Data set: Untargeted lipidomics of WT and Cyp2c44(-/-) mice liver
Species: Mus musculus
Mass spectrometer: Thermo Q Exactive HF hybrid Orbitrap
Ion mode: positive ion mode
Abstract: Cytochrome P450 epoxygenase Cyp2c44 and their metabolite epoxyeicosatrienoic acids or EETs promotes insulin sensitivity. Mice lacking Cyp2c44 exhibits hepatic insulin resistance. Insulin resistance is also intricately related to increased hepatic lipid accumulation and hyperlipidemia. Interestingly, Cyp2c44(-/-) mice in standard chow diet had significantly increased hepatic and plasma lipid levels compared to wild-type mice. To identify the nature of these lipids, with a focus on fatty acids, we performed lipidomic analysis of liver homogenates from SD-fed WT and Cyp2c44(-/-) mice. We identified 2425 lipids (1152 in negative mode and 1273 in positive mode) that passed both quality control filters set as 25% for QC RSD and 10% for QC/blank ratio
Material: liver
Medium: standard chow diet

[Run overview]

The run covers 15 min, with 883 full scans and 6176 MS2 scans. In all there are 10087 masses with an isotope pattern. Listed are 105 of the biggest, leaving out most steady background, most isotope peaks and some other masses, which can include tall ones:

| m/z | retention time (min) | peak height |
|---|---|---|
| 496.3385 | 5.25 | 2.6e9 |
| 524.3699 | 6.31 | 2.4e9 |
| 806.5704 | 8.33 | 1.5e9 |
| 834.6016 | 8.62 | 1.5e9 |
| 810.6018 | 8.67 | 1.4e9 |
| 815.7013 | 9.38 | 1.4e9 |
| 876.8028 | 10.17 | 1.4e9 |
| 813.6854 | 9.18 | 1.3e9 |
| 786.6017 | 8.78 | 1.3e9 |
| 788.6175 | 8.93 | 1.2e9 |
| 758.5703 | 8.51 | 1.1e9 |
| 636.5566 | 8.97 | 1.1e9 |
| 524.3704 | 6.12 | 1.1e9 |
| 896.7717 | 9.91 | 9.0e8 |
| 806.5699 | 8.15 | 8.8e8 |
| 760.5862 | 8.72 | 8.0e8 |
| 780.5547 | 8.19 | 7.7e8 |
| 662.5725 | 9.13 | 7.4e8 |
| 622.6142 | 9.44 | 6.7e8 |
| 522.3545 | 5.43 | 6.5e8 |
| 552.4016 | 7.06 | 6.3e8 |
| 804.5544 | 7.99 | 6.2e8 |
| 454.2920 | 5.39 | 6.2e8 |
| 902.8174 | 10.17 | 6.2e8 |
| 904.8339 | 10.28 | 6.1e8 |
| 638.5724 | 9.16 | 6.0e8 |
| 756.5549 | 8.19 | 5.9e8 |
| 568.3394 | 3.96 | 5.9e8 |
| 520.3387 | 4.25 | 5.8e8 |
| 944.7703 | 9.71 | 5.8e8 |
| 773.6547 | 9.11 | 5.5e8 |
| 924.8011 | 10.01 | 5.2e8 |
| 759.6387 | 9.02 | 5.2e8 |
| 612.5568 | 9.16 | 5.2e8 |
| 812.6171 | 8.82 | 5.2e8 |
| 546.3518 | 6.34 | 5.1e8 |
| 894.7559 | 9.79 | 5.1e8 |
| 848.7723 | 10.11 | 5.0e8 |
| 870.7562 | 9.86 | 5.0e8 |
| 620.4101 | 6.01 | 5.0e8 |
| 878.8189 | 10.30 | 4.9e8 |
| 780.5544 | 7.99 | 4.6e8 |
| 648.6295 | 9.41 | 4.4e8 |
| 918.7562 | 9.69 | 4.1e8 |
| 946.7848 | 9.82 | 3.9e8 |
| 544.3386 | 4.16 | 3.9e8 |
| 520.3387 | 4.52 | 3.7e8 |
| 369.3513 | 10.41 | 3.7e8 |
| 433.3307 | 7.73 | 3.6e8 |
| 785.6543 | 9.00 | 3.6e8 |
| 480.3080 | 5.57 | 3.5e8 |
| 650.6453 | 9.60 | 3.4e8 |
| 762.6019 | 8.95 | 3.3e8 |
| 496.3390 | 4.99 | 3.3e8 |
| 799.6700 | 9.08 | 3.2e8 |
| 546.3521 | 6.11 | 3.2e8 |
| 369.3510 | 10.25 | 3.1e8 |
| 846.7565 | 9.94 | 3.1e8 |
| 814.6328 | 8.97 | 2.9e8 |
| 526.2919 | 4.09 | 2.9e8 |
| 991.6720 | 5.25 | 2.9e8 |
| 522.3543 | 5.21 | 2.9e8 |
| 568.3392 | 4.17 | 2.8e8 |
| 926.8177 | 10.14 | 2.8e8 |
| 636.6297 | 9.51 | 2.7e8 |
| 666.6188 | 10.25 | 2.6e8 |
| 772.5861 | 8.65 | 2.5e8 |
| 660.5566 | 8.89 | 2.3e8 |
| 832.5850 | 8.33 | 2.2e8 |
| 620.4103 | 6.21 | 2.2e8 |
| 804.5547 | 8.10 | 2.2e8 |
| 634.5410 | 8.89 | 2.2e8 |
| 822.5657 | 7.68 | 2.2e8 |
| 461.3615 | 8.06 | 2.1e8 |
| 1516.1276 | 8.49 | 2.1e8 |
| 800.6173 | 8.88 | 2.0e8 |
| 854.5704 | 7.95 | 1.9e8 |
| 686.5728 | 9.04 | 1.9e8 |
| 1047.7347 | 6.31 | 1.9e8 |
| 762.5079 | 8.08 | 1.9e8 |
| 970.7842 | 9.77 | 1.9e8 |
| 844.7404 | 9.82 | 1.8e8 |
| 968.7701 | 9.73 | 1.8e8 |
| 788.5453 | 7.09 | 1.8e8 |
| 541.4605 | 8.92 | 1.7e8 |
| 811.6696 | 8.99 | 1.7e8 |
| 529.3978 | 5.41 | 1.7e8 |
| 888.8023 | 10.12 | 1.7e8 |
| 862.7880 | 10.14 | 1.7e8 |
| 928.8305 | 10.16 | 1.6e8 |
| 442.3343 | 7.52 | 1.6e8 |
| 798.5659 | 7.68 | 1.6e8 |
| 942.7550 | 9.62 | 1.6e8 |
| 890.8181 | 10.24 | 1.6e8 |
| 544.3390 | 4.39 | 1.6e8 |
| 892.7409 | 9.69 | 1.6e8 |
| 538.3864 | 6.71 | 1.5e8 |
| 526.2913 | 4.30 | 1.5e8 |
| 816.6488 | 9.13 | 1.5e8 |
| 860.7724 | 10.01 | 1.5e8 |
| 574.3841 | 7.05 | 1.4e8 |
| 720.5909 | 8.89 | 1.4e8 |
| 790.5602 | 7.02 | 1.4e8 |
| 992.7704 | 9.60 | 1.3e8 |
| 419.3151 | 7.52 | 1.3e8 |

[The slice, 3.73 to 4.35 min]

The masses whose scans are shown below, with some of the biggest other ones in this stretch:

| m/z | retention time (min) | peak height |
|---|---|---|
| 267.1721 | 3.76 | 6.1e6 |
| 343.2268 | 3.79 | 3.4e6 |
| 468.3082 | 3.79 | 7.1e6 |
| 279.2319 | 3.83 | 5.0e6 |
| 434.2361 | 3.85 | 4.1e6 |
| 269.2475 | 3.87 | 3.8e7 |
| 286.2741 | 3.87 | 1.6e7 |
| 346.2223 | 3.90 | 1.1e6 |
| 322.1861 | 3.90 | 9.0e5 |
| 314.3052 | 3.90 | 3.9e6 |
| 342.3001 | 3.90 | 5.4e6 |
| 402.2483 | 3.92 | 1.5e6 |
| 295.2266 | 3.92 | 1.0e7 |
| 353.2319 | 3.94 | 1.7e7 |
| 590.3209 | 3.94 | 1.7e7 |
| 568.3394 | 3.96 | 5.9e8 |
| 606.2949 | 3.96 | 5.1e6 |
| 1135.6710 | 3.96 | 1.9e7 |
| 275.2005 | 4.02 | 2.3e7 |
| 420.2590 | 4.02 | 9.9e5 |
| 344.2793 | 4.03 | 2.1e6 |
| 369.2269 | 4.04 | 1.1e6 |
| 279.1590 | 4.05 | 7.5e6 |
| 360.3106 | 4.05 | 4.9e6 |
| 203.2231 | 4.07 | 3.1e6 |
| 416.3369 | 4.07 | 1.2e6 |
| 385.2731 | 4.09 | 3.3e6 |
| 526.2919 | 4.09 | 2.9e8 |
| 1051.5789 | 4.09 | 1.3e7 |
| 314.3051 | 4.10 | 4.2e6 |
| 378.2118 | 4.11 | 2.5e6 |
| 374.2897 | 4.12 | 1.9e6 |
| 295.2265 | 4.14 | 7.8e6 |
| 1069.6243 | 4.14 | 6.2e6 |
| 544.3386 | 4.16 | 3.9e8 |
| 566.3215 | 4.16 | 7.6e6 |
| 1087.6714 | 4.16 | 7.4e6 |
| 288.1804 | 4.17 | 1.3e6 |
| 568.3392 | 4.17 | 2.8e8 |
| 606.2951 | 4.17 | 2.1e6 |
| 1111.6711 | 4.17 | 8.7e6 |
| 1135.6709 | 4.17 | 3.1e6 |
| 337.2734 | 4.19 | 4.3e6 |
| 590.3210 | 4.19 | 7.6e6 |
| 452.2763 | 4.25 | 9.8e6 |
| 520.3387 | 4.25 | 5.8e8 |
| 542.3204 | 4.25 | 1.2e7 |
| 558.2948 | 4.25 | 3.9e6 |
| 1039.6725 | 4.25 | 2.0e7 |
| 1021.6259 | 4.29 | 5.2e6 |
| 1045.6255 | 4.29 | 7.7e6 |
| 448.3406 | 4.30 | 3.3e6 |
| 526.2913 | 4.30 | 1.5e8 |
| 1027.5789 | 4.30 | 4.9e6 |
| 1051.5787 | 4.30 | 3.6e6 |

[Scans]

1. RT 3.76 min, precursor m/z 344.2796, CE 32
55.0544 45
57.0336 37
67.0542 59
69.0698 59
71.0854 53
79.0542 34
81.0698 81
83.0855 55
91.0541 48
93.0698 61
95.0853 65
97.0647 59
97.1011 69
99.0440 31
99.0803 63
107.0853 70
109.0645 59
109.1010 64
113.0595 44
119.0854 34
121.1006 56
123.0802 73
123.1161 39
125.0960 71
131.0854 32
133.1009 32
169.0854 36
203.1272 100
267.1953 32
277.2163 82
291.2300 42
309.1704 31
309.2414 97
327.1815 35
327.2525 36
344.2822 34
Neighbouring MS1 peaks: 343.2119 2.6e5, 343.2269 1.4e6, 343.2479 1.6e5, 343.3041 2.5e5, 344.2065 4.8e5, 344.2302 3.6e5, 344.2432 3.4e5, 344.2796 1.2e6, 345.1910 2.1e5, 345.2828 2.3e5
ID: C19H38NO4+; most likely C19H34O4 as [M+NH4]+. No structure assigned. Confidence 0.85. The spectrum may be mixed.
Assigned peaks: 344.2822: precursor; 327.2525: C19H35O4+ loss of NH3; 309.2414: C19H33O3+ loss of H2O + NH3; 291.2300: C19H31O2+ loss of 2 H2O + NH3; 277.2163: C18H29O2+; 267.1953: C16H27O3+; 203.1272: C10H19O4+; 169.0854: C9H13O3+; 133.1009: C10H13+; 131.0854: C10H11+; 125.0960: C8H13O+; 119.0854: C9H11+; 113.0595: C6H9O2+; 109.1010: C8H13+; 109.0645: C7H9O+; 107.0853: C8H11+; 99.0803: C6H11O+; 99.0440: C5H7O2+; 97.1011: C7H13+; 97.0647: C6H9O+; 95.0853: C7H11+; 93.0698: C7H9+; 91.0541: C7H7+; 83.0855: C6H11+; 81.0698: C6H9+; 79.0542: C6H7+; 71.0854: C5H11+; 69.0698: C5H9+; 67.0542: C5H7+; 57.0336: C3H5O+; 55.0544: C4H7+

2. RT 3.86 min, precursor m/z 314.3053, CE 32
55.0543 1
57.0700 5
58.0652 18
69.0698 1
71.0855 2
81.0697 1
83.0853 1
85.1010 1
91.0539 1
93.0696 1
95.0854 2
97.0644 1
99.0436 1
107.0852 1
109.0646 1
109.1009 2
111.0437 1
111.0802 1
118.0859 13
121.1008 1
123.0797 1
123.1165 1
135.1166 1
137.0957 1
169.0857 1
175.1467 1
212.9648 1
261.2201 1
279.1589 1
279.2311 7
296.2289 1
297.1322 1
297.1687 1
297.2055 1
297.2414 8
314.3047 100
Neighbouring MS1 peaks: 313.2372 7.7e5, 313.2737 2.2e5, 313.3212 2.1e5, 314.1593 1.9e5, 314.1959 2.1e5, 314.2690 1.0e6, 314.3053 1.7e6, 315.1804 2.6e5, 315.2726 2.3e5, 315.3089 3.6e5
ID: C19H40NO2+; most likely C19H40NO2 as [M]+. No structure assigned. Confidence 0.81. The spectrum may be mixed.
Assigned peaks: 314.3047: precursor; 137.0957: C9H13O+; 118.0859: C5H12NO2+; 109.1009: C8H13+; 109.0646: C7H9O+; 107.0852: C8H11+; 97.0644: C6H9O+; 95.0854: C7H11+; 93.0696: C7H9+; 91.0539: C7H7+; 85.1010: C6H13+; 83.0853: C6H11+; 81.0697: C6H9+; 71.0855: C5H11+; 69.0698: C5H9+; 58.0652: C3H8N+; 57.0700: C4H9+

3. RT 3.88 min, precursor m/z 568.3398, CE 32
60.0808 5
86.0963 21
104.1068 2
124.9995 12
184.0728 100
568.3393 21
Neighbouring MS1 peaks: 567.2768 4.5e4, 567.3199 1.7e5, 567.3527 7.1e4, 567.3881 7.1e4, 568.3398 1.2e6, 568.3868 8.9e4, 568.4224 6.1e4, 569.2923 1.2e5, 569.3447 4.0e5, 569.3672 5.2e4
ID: Lipid: LPC 22:6 (C30H50NO7P, [M+H]+). The chain is known only by its carbons and double bonds.
Assigned peaks: 568.3393: precursor; 184.0728: C5H15NO4P+; 124.9995: C2H6O4P+; 86.0963: C5H12N+; 60.0808: C3H10N+

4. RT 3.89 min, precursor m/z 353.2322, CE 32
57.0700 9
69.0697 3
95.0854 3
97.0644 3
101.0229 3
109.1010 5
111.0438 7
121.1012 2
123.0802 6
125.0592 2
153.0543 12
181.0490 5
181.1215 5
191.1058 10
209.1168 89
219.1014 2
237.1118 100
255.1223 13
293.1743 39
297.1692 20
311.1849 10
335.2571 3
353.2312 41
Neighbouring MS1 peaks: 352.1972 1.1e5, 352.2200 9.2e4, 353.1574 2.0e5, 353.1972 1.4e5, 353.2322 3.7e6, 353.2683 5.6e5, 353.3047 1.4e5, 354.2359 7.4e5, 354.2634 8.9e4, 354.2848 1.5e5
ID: Best ion formula, uncertain: C20H33O5+. Confidence 0.83.
Assigned peaks: 353.2312: precursor; 311.1849: C17H27O5+ loss of C3H6; 297.1692: C16H25O5+ loss of C4H8; 293.1743: C17H25O4+ loss of C3H8O; 255.1223: C13H19O5+ loss of C7H14; 237.1118: C13H17O4+; 209.1168: C12H17O3+; 191.1058: C12H15O2+; 181.1215: C11H17O2+; 181.0490: C9H9O4+; 153.0543: C8H9O3+; 111.0438: C6H7O2+; 109.1010: C8H13+; 57.0700: C4H9+

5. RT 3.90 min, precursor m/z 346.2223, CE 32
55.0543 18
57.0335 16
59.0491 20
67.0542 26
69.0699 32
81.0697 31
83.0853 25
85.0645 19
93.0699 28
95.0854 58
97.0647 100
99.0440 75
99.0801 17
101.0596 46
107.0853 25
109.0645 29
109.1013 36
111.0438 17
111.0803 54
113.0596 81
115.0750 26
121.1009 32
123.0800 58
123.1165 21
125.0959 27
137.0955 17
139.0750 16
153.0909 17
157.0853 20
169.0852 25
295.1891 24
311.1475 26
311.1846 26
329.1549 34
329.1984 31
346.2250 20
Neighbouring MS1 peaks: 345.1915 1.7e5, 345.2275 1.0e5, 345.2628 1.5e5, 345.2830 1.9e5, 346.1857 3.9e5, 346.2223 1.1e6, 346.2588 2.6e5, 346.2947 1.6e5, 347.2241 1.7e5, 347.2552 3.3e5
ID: C17H32NO6+; most likely C17H28O6 as [M+NH4]+. No structure assigned. Confidence 0.87.
Assigned peaks: 346.2250: precursor; 311.1846: C17H27O5+ loss of H2O + NH3; 169.0852: C9H13O3+; 157.0853: C8H13O3+; 153.0909: C9H13O2+; 139.0750: C8H11O2+; 137.0955: C9H13O+; 125.0959: C8H13O+; 115.0750: C6H11O2+; 113.0596: C6H9O2+; 111.0803: C7H11O+; 111.0438: C6H7O2+; 109.1013: C8H13+; 109.0645: C7H9O+; 107.0853: C8H11+; 101.0596: C5H9O2+; 99.0801: C6H11O+; 99.0440: C5H7O2+; 97.0647: C6H9O+; 95.0854: C7H11+; 93.0699: C7H9+; 85.0645: C5H9O+; 83.0853: C6H11+; 81.0697: C6H9+; 69.0699: C5H9+; 67.0542: C5H7+; 59.0491: C3H7O+; 57.0335: C3H5O+; 55.0543: C4H7+

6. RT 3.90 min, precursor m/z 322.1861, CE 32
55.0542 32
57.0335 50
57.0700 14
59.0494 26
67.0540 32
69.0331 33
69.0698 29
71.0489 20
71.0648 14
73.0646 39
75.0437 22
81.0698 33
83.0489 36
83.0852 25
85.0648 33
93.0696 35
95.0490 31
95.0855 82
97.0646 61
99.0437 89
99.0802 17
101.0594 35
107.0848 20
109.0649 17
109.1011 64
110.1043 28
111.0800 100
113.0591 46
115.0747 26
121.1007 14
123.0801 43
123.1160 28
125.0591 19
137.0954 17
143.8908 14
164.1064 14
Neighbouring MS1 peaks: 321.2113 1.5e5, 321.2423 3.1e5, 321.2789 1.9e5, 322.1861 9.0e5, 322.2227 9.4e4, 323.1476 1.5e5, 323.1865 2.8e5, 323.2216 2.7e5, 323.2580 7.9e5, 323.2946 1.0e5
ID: C14H28NO7+; most likely C14H24O7 as [M+NH4]+. No structure assigned. Confidence 0.76.
Assigned peaks: 164.1064: C10H14NO+; 137.0954: C9H13O+; 125.0591: C7H9O2+; 115.0747: C6H11O2+; 113.0591: C6H9O2+; 111.0800: C7H11O+; 109.1011: C8H13+; 109.0649: C7H9O+; 107.0848: C8H11+; 101.0594: C5H9O2+; 99.0802: C6H11O+; 99.0437: C5H7O2+; 97.0646: C6H9O+; 95.0855: C7H11+; 95.0490: C6H7O+; 93.0696: C7H9+; 85.0648: C5H9O+; 83.0852: C6H11+; 83.0489: C5H7O+; 81.0698: C6H9+; 75.0437: C3H7O2+; 73.0646: C4H9O+; 71.0489: C4H7O+; 69.0698: C5H9+; 69.0331: C4H5O+; 67.0540: C5H7+; 59.0494: C3H7O+; 57.0700: C4H9+; 57.0335: C3H5O+; 55.0542: C4H7+

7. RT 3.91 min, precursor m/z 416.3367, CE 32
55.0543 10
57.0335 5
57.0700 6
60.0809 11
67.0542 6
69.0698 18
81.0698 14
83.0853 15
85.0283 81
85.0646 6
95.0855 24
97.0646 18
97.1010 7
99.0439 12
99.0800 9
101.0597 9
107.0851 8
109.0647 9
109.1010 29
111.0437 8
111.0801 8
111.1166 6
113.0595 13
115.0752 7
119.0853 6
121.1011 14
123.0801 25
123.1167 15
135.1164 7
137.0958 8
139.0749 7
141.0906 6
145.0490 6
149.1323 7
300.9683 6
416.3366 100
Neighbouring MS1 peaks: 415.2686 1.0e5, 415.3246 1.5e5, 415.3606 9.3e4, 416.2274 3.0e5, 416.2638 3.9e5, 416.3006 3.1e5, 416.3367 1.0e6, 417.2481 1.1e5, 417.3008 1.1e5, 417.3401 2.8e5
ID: Tentatively the lipid CAR 16:0;O (C23H45NO5, [M+H]+). This scan alone may not settle the call. Confidence 0.69. The spectrum may be mixed.
Assigned peaks: 416.3366: precursor; 149.1323: C11H17+; 145.0490: C6H9O4+; 141.0906: C8H13O2+; 139.0749: C8H11O2+; 137.0958: C9H13O+; 135.1164: C10H15+; 119.0853: C9H11+; 115.0752: C6H11O2+; 113.0595: C6H9O2+; 111.1166: C8H15+; 111.0801: C7H11O+; 111.0437: C6H7O2+; 109.1010: C8H13+; 109.0647: C7H9O+; 107.0851: C8H11+; 101.0597: C5H9O2+; 99.0800: C6H11O+; 99.0439: C5H7O2+; 97.1010: C7H13+; 97.0646: C6H9O+; 95.0855: C7H11+; 85.0646: C5H9O+; 85.0283: C4H5O2+; 83.0853: C6H11+; 81.0698: C6H9+; 69.0698: C5H9+; 67.0542: C5H7+; 60.0809: C3H10N+; 57.0700: C4H9+; 57.0335: C3H5O+; 55.0543: C4H7+

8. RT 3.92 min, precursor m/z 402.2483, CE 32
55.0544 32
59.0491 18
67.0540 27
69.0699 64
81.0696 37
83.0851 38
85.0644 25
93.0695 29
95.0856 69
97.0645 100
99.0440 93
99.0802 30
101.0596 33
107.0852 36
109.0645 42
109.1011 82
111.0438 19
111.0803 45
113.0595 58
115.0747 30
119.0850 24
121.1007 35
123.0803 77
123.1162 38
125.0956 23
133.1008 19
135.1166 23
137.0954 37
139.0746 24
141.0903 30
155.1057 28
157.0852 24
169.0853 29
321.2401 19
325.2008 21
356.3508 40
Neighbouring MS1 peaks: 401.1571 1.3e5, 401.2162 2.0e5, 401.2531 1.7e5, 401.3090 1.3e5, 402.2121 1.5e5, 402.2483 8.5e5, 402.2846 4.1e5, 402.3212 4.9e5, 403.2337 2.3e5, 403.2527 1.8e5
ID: Best ion formula, uncertain: C20H36NO7+. Confidence 0.68. The spectrum may be mixed.
Assigned peaks: 325.2008: C18H29O5+ loss of C2H7NO2; 169.0853: C9H13O3+; 157.0852: C8H13O3+; 155.1057: C9H15O2+; 141.0903: C8H13O2+; 139.0746: C8H11O2+; 137.0954: C9H13O+; 135.1166: C10H15+; 133.1008: C10H13+; 125.0956: C8H13O+; 119.0850: C9H11+; 115.0747: C6H11O2+; 113.0595: C6H9O2+; 111.0803: C7H11O+; 111.0438: C6H7O2+; 109.1011: C8H13+; 109.0645: C7H9O+; 107.0852: C8H11+; 101.0596: C5H9O2+; 99.0802: C6H11O+; 99.0440: C5H7O2+; 97.0645: C6H9O+; 95.0856: C7H11+; 93.0695: C7H9+; 85.0644: C5H9O+; 83.0851: C6H11+; 81.0696: C6H9+; 69.0699: C5H9+; 67.0540: C5H7+; 59.0491: C3H7O+; 55.0544: C4H7+

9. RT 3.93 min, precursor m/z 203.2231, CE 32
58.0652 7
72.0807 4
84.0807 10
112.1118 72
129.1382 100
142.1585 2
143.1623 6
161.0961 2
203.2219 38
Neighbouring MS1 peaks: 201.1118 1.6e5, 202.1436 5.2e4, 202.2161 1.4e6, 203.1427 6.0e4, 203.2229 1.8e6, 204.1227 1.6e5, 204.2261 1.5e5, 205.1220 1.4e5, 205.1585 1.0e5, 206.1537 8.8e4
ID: C10H27N4+; most likely C10H26N4 as [M+H]+. No structure assigned. Confidence 1.00. Class: Organonitrogen compounds.
Assigned peaks: 203.2219: precursor; 129.1382: C7H17N2+ loss of C3H10N2; 84.0807: C5H10N+; 58.0652: C3H8N+

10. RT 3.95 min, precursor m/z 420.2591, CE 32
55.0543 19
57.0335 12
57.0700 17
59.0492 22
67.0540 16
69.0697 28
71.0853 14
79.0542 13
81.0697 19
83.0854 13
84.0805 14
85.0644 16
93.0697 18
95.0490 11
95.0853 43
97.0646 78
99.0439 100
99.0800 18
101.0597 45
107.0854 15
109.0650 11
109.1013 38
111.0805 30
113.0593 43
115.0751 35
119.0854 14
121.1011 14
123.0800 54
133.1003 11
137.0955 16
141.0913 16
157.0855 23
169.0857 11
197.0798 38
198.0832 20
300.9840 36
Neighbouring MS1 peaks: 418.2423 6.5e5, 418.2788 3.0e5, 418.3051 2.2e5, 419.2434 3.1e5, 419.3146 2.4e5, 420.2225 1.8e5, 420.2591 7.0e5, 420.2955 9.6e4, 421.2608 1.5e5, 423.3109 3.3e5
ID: C20H38NO8+; most likely C20H34O8 as [M+NH4]+. No structure assigned. Confidence 0.90.
Assigned peaks: 197.0798: C10H13O4+; 169.0857: C9H13O3+; 157.0855: C8H13O3+; 141.0913: C8H13O2+; 137.0955: C9H13O+; 133.1003: C10H13+; 119.0854: C9H11+; 115.0751: C6H11O2+; 113.0593: C6H9O2+; 111.0805: C7H11O+; 109.1013: C8H13+; 109.0650: C7H9O+; 107.0854: C8H11+; 101.0597: C5H9O2+; 99.0800: C6H11O+; 99.0439: C5H7O2+; 97.0646: C6H9O+; 95.0853: C7H11+; 95.0490: C6H7O+; 93.0697: C7H9+; 85.0644: C5H9O+; 83.0854: C6H11+; 81.0697: C6H9+; 79.0542: C6H7+; 71.0853: C5H11+; 69.0697: C5H9+; 67.0540: C5H7+; 59.0492: C3H7O+; 57.0700: C4H9+; 57.0335: C3H5O+; 55.0543: C4H7+

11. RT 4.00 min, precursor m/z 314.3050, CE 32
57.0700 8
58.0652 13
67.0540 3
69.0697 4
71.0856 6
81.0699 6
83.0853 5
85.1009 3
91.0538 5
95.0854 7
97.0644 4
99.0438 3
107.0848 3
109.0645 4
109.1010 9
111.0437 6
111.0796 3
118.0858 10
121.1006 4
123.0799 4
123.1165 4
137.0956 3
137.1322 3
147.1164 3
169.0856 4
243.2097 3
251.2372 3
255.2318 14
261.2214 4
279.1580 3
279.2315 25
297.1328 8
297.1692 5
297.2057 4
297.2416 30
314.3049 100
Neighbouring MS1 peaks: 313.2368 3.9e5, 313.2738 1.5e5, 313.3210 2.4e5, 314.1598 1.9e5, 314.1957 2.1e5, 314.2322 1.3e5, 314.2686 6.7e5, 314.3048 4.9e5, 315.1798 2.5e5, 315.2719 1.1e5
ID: C19H40NO2+; most likely C19H40NO2 as [M]+. No structure assigned. Confidence 0.81. The spectrum may be mixed.
Assigned peaks: 314.3049: precursor; 255.2318: C16H31O2+ loss of C3H9N; 251.2372: C17H31O+; 147.1164: C11H15+; 137.1322: C10H17+; 137.0956: C9H13O+; 118.0858: C5H12NO2+; 111.0796: C7H11O+; 109.1010: C8H13+; 109.0645: C7H9O+; 107.0848: C8H11+; 99.0438: C5H7O2+; 97.0644: C6H9O+; 95.0854: C7H11+; 91.0538: C7H7+; 85.1009: C6H13+; 83.0853: C6H11+; 81.0699: C6H9+; 71.0856: C5H11+; 69.0697: C5H9+; 67.0540: C5H7+; 58.0652: C3H8N+; 57.0700: C4H9+

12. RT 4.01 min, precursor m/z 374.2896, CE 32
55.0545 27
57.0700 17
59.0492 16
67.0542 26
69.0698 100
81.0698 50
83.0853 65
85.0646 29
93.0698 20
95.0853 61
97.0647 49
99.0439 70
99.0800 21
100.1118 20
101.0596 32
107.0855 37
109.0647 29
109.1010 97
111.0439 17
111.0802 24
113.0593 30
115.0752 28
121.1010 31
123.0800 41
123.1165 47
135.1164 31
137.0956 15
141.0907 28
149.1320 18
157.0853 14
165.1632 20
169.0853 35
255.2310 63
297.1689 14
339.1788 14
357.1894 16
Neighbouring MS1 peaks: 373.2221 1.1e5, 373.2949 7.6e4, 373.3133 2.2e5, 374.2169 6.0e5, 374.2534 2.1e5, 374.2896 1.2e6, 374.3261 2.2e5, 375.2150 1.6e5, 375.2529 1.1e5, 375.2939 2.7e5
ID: C20H40NO5+; most likely C20H36O5 as [M+NH4]+. No structure assigned. Confidence 0.90.
Assigned peaks: 255.2310: C16H31O2+; 169.0853: C9H13O3+; 165.1632: C12H21+; 157.0853: C8H13O3+; 149.1320: C11H17+; 141.0907: C8H13O2+; 137.0956: C9H13O+; 135.1164: C10H15+; 115.0752: C6H11O2+; 113.0593: C6H9O2+; 111.0802: C7H11O+; 111.0439: C6H7O2+; 109.1010: C8H13+; 109.0647: C7H9O+; 107.0855: C8H11+; 101.0596: C5H9O2+; 99.0800: C6H11O+; 99.0439: C5H7O2+; 97.0647: C6H9O+; 95.0853: C7H11+; 93.0698: C7H9+; 85.0646: C5H9O+; 83.0853: C6H11+; 81.0698: C6H9+; 69.0698: C5H9+; 67.0542: C5H7+; 59.0492: C3H7O+; 57.0700: C4H9+; 55.0545: C4H7+

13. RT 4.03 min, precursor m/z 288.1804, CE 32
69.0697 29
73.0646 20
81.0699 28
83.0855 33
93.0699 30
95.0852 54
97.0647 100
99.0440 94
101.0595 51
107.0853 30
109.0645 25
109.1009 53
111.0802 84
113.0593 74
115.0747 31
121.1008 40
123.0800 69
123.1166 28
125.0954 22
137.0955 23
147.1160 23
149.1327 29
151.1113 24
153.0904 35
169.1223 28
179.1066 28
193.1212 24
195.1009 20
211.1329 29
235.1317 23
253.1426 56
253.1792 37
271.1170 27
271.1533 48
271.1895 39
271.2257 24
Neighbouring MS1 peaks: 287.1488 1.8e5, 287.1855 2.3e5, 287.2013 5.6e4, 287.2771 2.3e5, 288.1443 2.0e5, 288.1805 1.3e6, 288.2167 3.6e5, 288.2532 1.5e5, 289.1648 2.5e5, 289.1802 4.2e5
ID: C14H26NO5+; most likely C14H22O5 as [M+NH4]+. No structure assigned. Confidence 0.82.
Assigned peaks: 271.1533: C14H23O5+ loss of NH3; 253.1426: C14H21O4+ loss of H2O + NH3; 235.1317: C14H19O3+ loss of 2 H2O + NH3; 211.1329: C12H19O3+ loss of C2H7NO2; 195.1009: C11H15O3+; 193.1212: C12H17O2+; 179.1066: C11H15O2+; 169.1223: C10H17O2+; 153.0904: C9H13O2+; 151.1113: C10H15O+; 149.1327: C11H17+; 147.1160: C11H15+; 137.0955: C9H13O+; 125.0954: C8H13O+; 115.0747: C6H11O2+; 113.0593: C6H9O2+; 111.0802: C7H11O+; 109.1009: C8H13+; 109.0645: C7H9O+; 107.0853: C8H11+; 101.0595: C5H9O2+; 99.0440: C5H7O2+; 97.0647: C6H9O+; 95.0852: C7H11+; 93.0699: C7H9+; 83.0855: C6H11+; 81.0699: C6H9+; 73.0646: C4H9O+; 69.0697: C5H9+

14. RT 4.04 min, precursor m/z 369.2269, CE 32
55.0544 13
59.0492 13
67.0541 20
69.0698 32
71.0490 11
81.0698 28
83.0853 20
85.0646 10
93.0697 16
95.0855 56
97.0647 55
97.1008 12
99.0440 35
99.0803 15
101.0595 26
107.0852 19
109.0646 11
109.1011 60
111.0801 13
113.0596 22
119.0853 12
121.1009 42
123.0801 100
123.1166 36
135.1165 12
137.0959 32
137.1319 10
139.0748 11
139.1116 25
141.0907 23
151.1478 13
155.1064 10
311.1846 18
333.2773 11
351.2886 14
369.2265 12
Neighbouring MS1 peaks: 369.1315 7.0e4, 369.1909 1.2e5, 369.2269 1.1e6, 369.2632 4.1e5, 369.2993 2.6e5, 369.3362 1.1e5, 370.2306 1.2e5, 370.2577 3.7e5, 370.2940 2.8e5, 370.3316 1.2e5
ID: C20H33O6+; most likely C20H32O6 as [M+H]+. No structure assigned. Confidence 0.79.
Assigned peaks: 369.2265: precursor; 311.1846: C17H27O5+ loss of C3H6O; 155.1064: C9H15O2+; 151.1478: C11H19+; 141.0907: C8H13O2+; 139.1116: C9H15O+; 139.0748: C8H11O2+; 137.1319: C10H17+; 137.0959: C9H13O+; 135.1165: C10H15+; 119.0853: C9H11+; 113.0596: C6H9O2+; 111.0801: C7H11O+; 109.1011: C8H13+; 109.0646: C7H9O+; 107.0852: C8H11+; 101.0595: C5H9O2+; 99.0803: C6H11O+; 99.0440: C5H7O2+; 97.1008: C7H13+; 97.0647: C6H9O+; 95.0855: C7H11+; 93.0697: C7H9+; 85.0646: C5H9O+; 83.0853: C6H11+; 81.0698: C6H9+; 71.0490: C4H7O+; 69.0698: C5H9+; 67.0541: C5H7+; 59.0492: C3H7O+; 55.0544: C4H7+

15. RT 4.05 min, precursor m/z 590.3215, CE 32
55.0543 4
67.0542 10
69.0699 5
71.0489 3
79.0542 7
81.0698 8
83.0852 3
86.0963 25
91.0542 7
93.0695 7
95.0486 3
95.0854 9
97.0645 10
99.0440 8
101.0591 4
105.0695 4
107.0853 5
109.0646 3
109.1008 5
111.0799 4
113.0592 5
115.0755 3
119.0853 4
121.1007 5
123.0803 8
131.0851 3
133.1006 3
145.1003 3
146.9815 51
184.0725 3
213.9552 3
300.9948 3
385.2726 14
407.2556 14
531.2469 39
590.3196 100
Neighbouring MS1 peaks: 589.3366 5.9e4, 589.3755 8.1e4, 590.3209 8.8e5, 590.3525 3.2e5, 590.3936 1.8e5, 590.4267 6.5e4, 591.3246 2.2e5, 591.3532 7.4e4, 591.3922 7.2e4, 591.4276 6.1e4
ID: Elutes with scan 3, and the two masses fit one molecule, C30H50NO7P, as [M+H]+ there and [M+Na]+ here. Tentatively the lipid LPC 22:6 (C30H50NO7P, [M+Na]+). Confidence 0.58.
Assigned peaks: 590.3196: precursor; 531.2469: C27H41NaO7P+ loss of C3H9N; 146.9815: C2H5NaO4P+; 145.1003: C11H13+; 133.1006: C10H13+; 131.0851: C10H11+; 119.0853: C9H11+; 115.0755: C6H11O2+; 113.0592: C6H9O2+; 111.0799: C7H11O+; 109.1008: C8H13+; 109.0646: C7H9O+; 107.0853: C8H11+; 105.0695: C8H9+; 101.0591: C5H9O2+; 99.0440: C5H7O2+; 97.0645: C6H9O+; 95.0854: C7H11+; 95.0486: C6H7O+; 93.0695: C7H9+; 91.0542: C7H7+; 86.0963: C5H12N+; 83.0852: C6H11+; 81.0698: C6H9+; 79.0542: C6H7+; 71.0489: C4H7O+; 69.0699: C5H9+; 67.0542: C5H7+; 55.0543: C4H7+

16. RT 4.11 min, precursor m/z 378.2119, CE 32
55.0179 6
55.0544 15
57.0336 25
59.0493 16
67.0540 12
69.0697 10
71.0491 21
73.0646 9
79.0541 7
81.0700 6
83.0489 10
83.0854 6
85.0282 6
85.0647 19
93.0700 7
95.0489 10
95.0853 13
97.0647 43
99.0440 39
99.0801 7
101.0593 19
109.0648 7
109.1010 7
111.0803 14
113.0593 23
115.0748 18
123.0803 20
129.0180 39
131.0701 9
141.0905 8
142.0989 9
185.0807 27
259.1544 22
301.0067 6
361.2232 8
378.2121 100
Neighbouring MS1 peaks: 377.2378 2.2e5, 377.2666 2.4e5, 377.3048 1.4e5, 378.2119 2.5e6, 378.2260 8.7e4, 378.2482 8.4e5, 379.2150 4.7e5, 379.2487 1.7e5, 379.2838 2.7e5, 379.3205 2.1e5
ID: Best ion formula, uncertain: C17H32NO8+. Confidence 0.65.
Assigned peaks: 378.2121: precursor; 259.1544: C13H23O5+; 185.0807: C9H13O4+; 141.0905: C8H13O2+; 131.0701: C6H11O3+; 129.0180: C5H5O4+; 115.0748: C6H11O2+; 113.0593: C6H9O2+; 111.0803: C7H11O+; 109.1010: C8H13+; 109.0648: C7H9O+; 101.0593: C5H9O2+; 99.0801: C6H11O+; 99.0440: C5H7O2+; 97.0647: C6H9O+; 95.0853: C7H11+; 95.0489: C6H7O+; 93.0700: C7H9+; 85.0647: C5H9O+; 85.0282: C4H5O2+; 83.0854: C6H11+; 83.0489: C5H7O+; 81.0700: C6H9+; 79.0541: C6H7+; 73.0646: C4H9O+; 71.0491: C4H7O+; 69.0697: C5H9+; 67.0540: C5H7+; 59.0493: C3H7O+; 57.0336: C3H5O+; 55.0544: C4H7+; 55.0179: C3H3O+

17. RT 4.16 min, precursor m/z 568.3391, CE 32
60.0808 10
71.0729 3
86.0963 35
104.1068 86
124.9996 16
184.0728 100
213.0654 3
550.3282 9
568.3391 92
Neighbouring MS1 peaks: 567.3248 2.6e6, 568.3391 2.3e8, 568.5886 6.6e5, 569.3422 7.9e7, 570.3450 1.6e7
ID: [M+H]+ of LPC 22:6, C30H50NO7P (rule-based lipid annotation).
Assigned peaks: 568.3391: precursor; 550.3282: C30H49NO6P+ loss of H2O; 184.0728: C5H15NO4P+; 124.9996: C2H6O4P+; 104.1068: C5H14NO+; 86.0963: C5H12N+; 60.0808: C3H10N+

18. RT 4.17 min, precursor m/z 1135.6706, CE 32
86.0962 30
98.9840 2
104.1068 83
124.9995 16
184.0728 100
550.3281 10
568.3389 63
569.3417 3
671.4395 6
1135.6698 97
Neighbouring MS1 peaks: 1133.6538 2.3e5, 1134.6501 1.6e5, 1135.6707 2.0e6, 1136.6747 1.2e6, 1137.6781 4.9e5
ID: Appears at about the same time as scan 17, and the two masses fit one molecule, C30H50NO7P, as [M+H]+ there and [2M+H]+ here. The ion is then C60H101N2O14P2+.
Assigned peaks: 1135.6698: precursor; 184.0728: C5H15NO4P+; 124.9995: C2H6O4P+; 104.1068: C5H14NO+; 86.0962: C5H12N+

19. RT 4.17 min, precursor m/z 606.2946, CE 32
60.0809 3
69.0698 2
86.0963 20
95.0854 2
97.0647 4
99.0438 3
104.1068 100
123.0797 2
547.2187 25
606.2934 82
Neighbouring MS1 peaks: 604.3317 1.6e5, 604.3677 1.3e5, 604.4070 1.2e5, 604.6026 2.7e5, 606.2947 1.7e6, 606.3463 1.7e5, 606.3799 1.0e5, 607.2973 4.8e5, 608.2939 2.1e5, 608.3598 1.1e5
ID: Comes out with scan 17, and together they fit one molecule, C30H50NO7P, as [M+H]+ there and [M+K]+ here. Likely the lipid LPC 22:6 (C30H50NO7P, [M+K]+). Another ion of the same compound would help confirm this. Confidence 0.76.
Assigned peaks: 606.2934: precursor; 547.2187: C27H41KO7P+ loss of C3H9N; 104.1068: C5H14NO+; 86.0963: C5H12N+

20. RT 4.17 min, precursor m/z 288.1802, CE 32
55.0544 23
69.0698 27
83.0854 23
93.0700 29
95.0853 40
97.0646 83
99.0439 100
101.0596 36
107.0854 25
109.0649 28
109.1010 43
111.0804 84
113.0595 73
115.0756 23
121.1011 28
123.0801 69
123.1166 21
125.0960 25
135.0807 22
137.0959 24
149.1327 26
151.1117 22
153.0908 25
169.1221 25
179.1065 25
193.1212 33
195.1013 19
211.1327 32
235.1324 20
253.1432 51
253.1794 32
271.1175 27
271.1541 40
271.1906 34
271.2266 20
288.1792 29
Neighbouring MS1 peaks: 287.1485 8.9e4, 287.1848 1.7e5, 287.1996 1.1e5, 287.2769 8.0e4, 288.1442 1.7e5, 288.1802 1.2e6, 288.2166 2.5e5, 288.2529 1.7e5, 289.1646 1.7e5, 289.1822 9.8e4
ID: C14H26NO5+; most likely C14H22O5 as [M+NH4]+. No structure assigned. Confidence 0.82.
Assigned peaks: 288.1792: precursor; 271.1541: C14H23O5+ loss of NH3; 253.1432: C14H21O4+ loss of H2O + NH3; 235.1324: C14H19O3+ loss of 2 H2O + NH3; 211.1327: C12H19O3+ loss of C2H7NO2; 195.1013: C11H15O3+; 193.1212: C12H17O2+; 179.1065: C11H15O2+; 169.1221: C10H17O2+; 153.0908: C9H13O2+; 151.1117: C10H15O+; 149.1327: C11H17+; 137.0959: C9H13O+; 135.0807: C9H11O+; 125.0960: C8H13O+; 115.0756: C6H11O2+; 113.0595: C6H9O2+; 111.0804: C7H11O+; 109.1010: C8H13+; 109.0649: C7H9O+; 107.0854: C8H11+; 101.0596: C5H9O2+; 99.0439: C5H7O2+; 97.0646: C6H9O+; 95.0853: C7H11+; 93.0700: C7H9+; 83.0854: C6H11+; 69.0698: C5H9+; 55.0544: C4H7+

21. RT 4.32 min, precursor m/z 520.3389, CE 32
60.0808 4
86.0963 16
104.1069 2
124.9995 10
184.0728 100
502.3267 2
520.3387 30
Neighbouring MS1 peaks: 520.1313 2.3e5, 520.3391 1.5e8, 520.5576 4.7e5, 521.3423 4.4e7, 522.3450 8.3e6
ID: Lipid: LPC 18:2 (C26H50NO7P, [M+H]+).
Assigned peaks: 520.3387: precursor; 184.0728: C5H15NO4P+; 124.9995: C2H6O4P+; 86.0963: C5H12N+

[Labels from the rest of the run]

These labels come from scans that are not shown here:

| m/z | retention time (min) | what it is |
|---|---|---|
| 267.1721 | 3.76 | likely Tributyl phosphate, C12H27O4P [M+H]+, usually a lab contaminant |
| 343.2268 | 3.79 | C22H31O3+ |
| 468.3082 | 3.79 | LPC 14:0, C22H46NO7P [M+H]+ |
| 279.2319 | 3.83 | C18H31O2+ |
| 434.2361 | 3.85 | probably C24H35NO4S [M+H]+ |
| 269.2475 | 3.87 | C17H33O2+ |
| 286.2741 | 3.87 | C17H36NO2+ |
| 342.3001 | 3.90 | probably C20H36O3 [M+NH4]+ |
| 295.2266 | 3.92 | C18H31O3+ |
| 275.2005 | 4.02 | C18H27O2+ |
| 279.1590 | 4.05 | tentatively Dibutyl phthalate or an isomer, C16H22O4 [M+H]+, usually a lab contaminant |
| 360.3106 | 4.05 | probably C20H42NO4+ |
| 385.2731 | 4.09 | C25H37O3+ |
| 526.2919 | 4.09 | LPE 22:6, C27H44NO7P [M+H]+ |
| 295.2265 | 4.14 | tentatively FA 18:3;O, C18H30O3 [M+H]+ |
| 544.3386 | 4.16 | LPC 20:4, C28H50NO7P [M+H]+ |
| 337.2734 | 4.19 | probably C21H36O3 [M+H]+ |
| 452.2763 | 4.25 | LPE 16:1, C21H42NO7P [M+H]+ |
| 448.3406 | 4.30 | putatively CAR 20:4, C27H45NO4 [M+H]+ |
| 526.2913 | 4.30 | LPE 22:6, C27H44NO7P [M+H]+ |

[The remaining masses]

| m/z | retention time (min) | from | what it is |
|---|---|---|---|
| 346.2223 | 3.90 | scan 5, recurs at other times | probably C17H28O6 [M+NH4]+ (perhaps background, or a peak's tail) |
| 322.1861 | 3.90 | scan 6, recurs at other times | probably C14H24O7 [M+NH4]+ (perhaps background, or a peak's tail) |
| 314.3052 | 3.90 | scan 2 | probably C19H40NO2 [M]+ (the spectrum may be mixed) |
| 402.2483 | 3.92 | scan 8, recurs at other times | tentatively C20H36NO7+ (the spectrum may be mixed) (perhaps background, or a peak's tail) |
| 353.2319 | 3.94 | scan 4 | tentatively C20H33O5+ |
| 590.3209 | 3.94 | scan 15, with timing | probably [M+Na]+ of the molecule that gives 568.3394 (LPC 22:6) |
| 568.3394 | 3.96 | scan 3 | LPC 22:6, C30H50NO7P [M+H]+ |
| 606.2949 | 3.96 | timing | probably [M+K]+ of the molecule that gives 568.3394 (LPC 22:6) |
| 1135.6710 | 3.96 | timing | probably [2M+H]+ of the molecule that gives 568.3394 (LPC 22:6) |
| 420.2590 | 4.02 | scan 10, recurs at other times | probably C20H34O8 [M+NH4]+ (perhaps background, or a peak's tail) |
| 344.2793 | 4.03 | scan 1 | probably C19H34O4 [M+NH4]+ (the spectrum may be mixed) |
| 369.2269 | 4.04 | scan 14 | probably C20H32O6 [M+H]+ |
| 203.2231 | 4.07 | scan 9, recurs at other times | probably C10H26N4 [M+H]+ (perhaps background, or a peak's tail) |
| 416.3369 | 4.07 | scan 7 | tentatively CAR 16:0;O, C23H45NO5 [M+H]+ (the spectrum may be mixed) |
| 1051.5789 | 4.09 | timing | probably [2M+H]+ of the molecule that gives 526.2919 (LPE 22:6) |
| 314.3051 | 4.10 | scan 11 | probably C19H40NO2 [M]+ (the spectrum may be mixed) |
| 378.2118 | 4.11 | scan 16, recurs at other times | tentatively C17H32NO8+ (perhaps background, or a peak's tail) |
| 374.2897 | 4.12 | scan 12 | probably C20H36O5 [M+NH4]+ |
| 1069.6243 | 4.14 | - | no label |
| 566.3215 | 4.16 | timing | probably [M+Na]+ of the molecule that gives 544.3386 (LPC 20:4) |
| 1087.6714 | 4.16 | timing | probably [2M+H]+ of the molecule that gives 544.3386 (LPC 20:4) |
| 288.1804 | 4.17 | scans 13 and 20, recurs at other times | probably C14H22O5 [M+NH4]+ (perhaps background, or a peak's tail) |
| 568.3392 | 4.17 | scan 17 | LPC 22:6, C30H50NO7P [M+H]+ |
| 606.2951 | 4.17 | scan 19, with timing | probably [M+K]+ of the molecule that gives 568.3392 (LPC 22:6) |
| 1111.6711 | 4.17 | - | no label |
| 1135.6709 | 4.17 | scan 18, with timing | probably [2M+H]+ of the molecule that gives 568.3392 (LPC 22:6) |
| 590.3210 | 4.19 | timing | probably [M+Na]+ of the molecule that gives 568.3392 (LPC 22:6) |
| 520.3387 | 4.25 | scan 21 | LPC 18:2, C26H50NO7P [M+H]+ |
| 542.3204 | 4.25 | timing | probably [M+Na]+ of the molecule that gives 520.3387 (LPC 18:2) |
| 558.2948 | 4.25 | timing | probably [M+K]+ of the molecule that gives 520.3387 (LPC 18:2) |
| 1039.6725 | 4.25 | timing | probably [2M+H]+ of the molecule that gives 520.3387 (LPC 18:2) |
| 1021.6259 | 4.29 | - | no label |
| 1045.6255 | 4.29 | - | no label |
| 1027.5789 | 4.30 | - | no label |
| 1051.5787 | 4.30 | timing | probably [2M+H]+ of the molecule that gives 526.2913 (LPE 22:6) |

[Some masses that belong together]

- At 3.96 min, 4 masses probably come from one molecule, LPC 22:6 (C30H50NO7P): 568.3394 [M+H]+, 590.3209 [M+Na]+, 606.2949 [M+K]+ and 1135.6710 [2M+H]+.
- At 4.09 min, 2 masses probably come from one molecule, LPE 22:6 (C27H44NO7P): 526.2919 [M+H]+ and 1051.5789 [2M+H]+.
- At 4.16 min, 3 masses probably come from one molecule, LPC 20:4 (C28H50NO7P): 544.3386 [M+H]+, 566.3215 [M+Na]+ and 1087.6714 [2M+H]+.
- At 4.17 min, 4 masses probably come from one molecule, LPC 22:6 (C30H50NO7P): 568.3392 [M+H]+, 590.3210 [M+Na]+, 606.2951 [M+K]+ and 1135.6709 [2M+H]+.
- At 4.25 min, 4 masses probably come from one molecule, LPC 18:2 (C26H50NO7P): 520.3387 [M+H]+, 542.3204 [M+Na]+, 558.2948 [M+K]+ and 1039.6725 [2M+H]+.
- At 4.30 min, 2 masses probably come from one molecule, LPE 22:6 (C27H44NO7P): 526.2913 [M+H]+ and 1051.5787 [2M+H]+.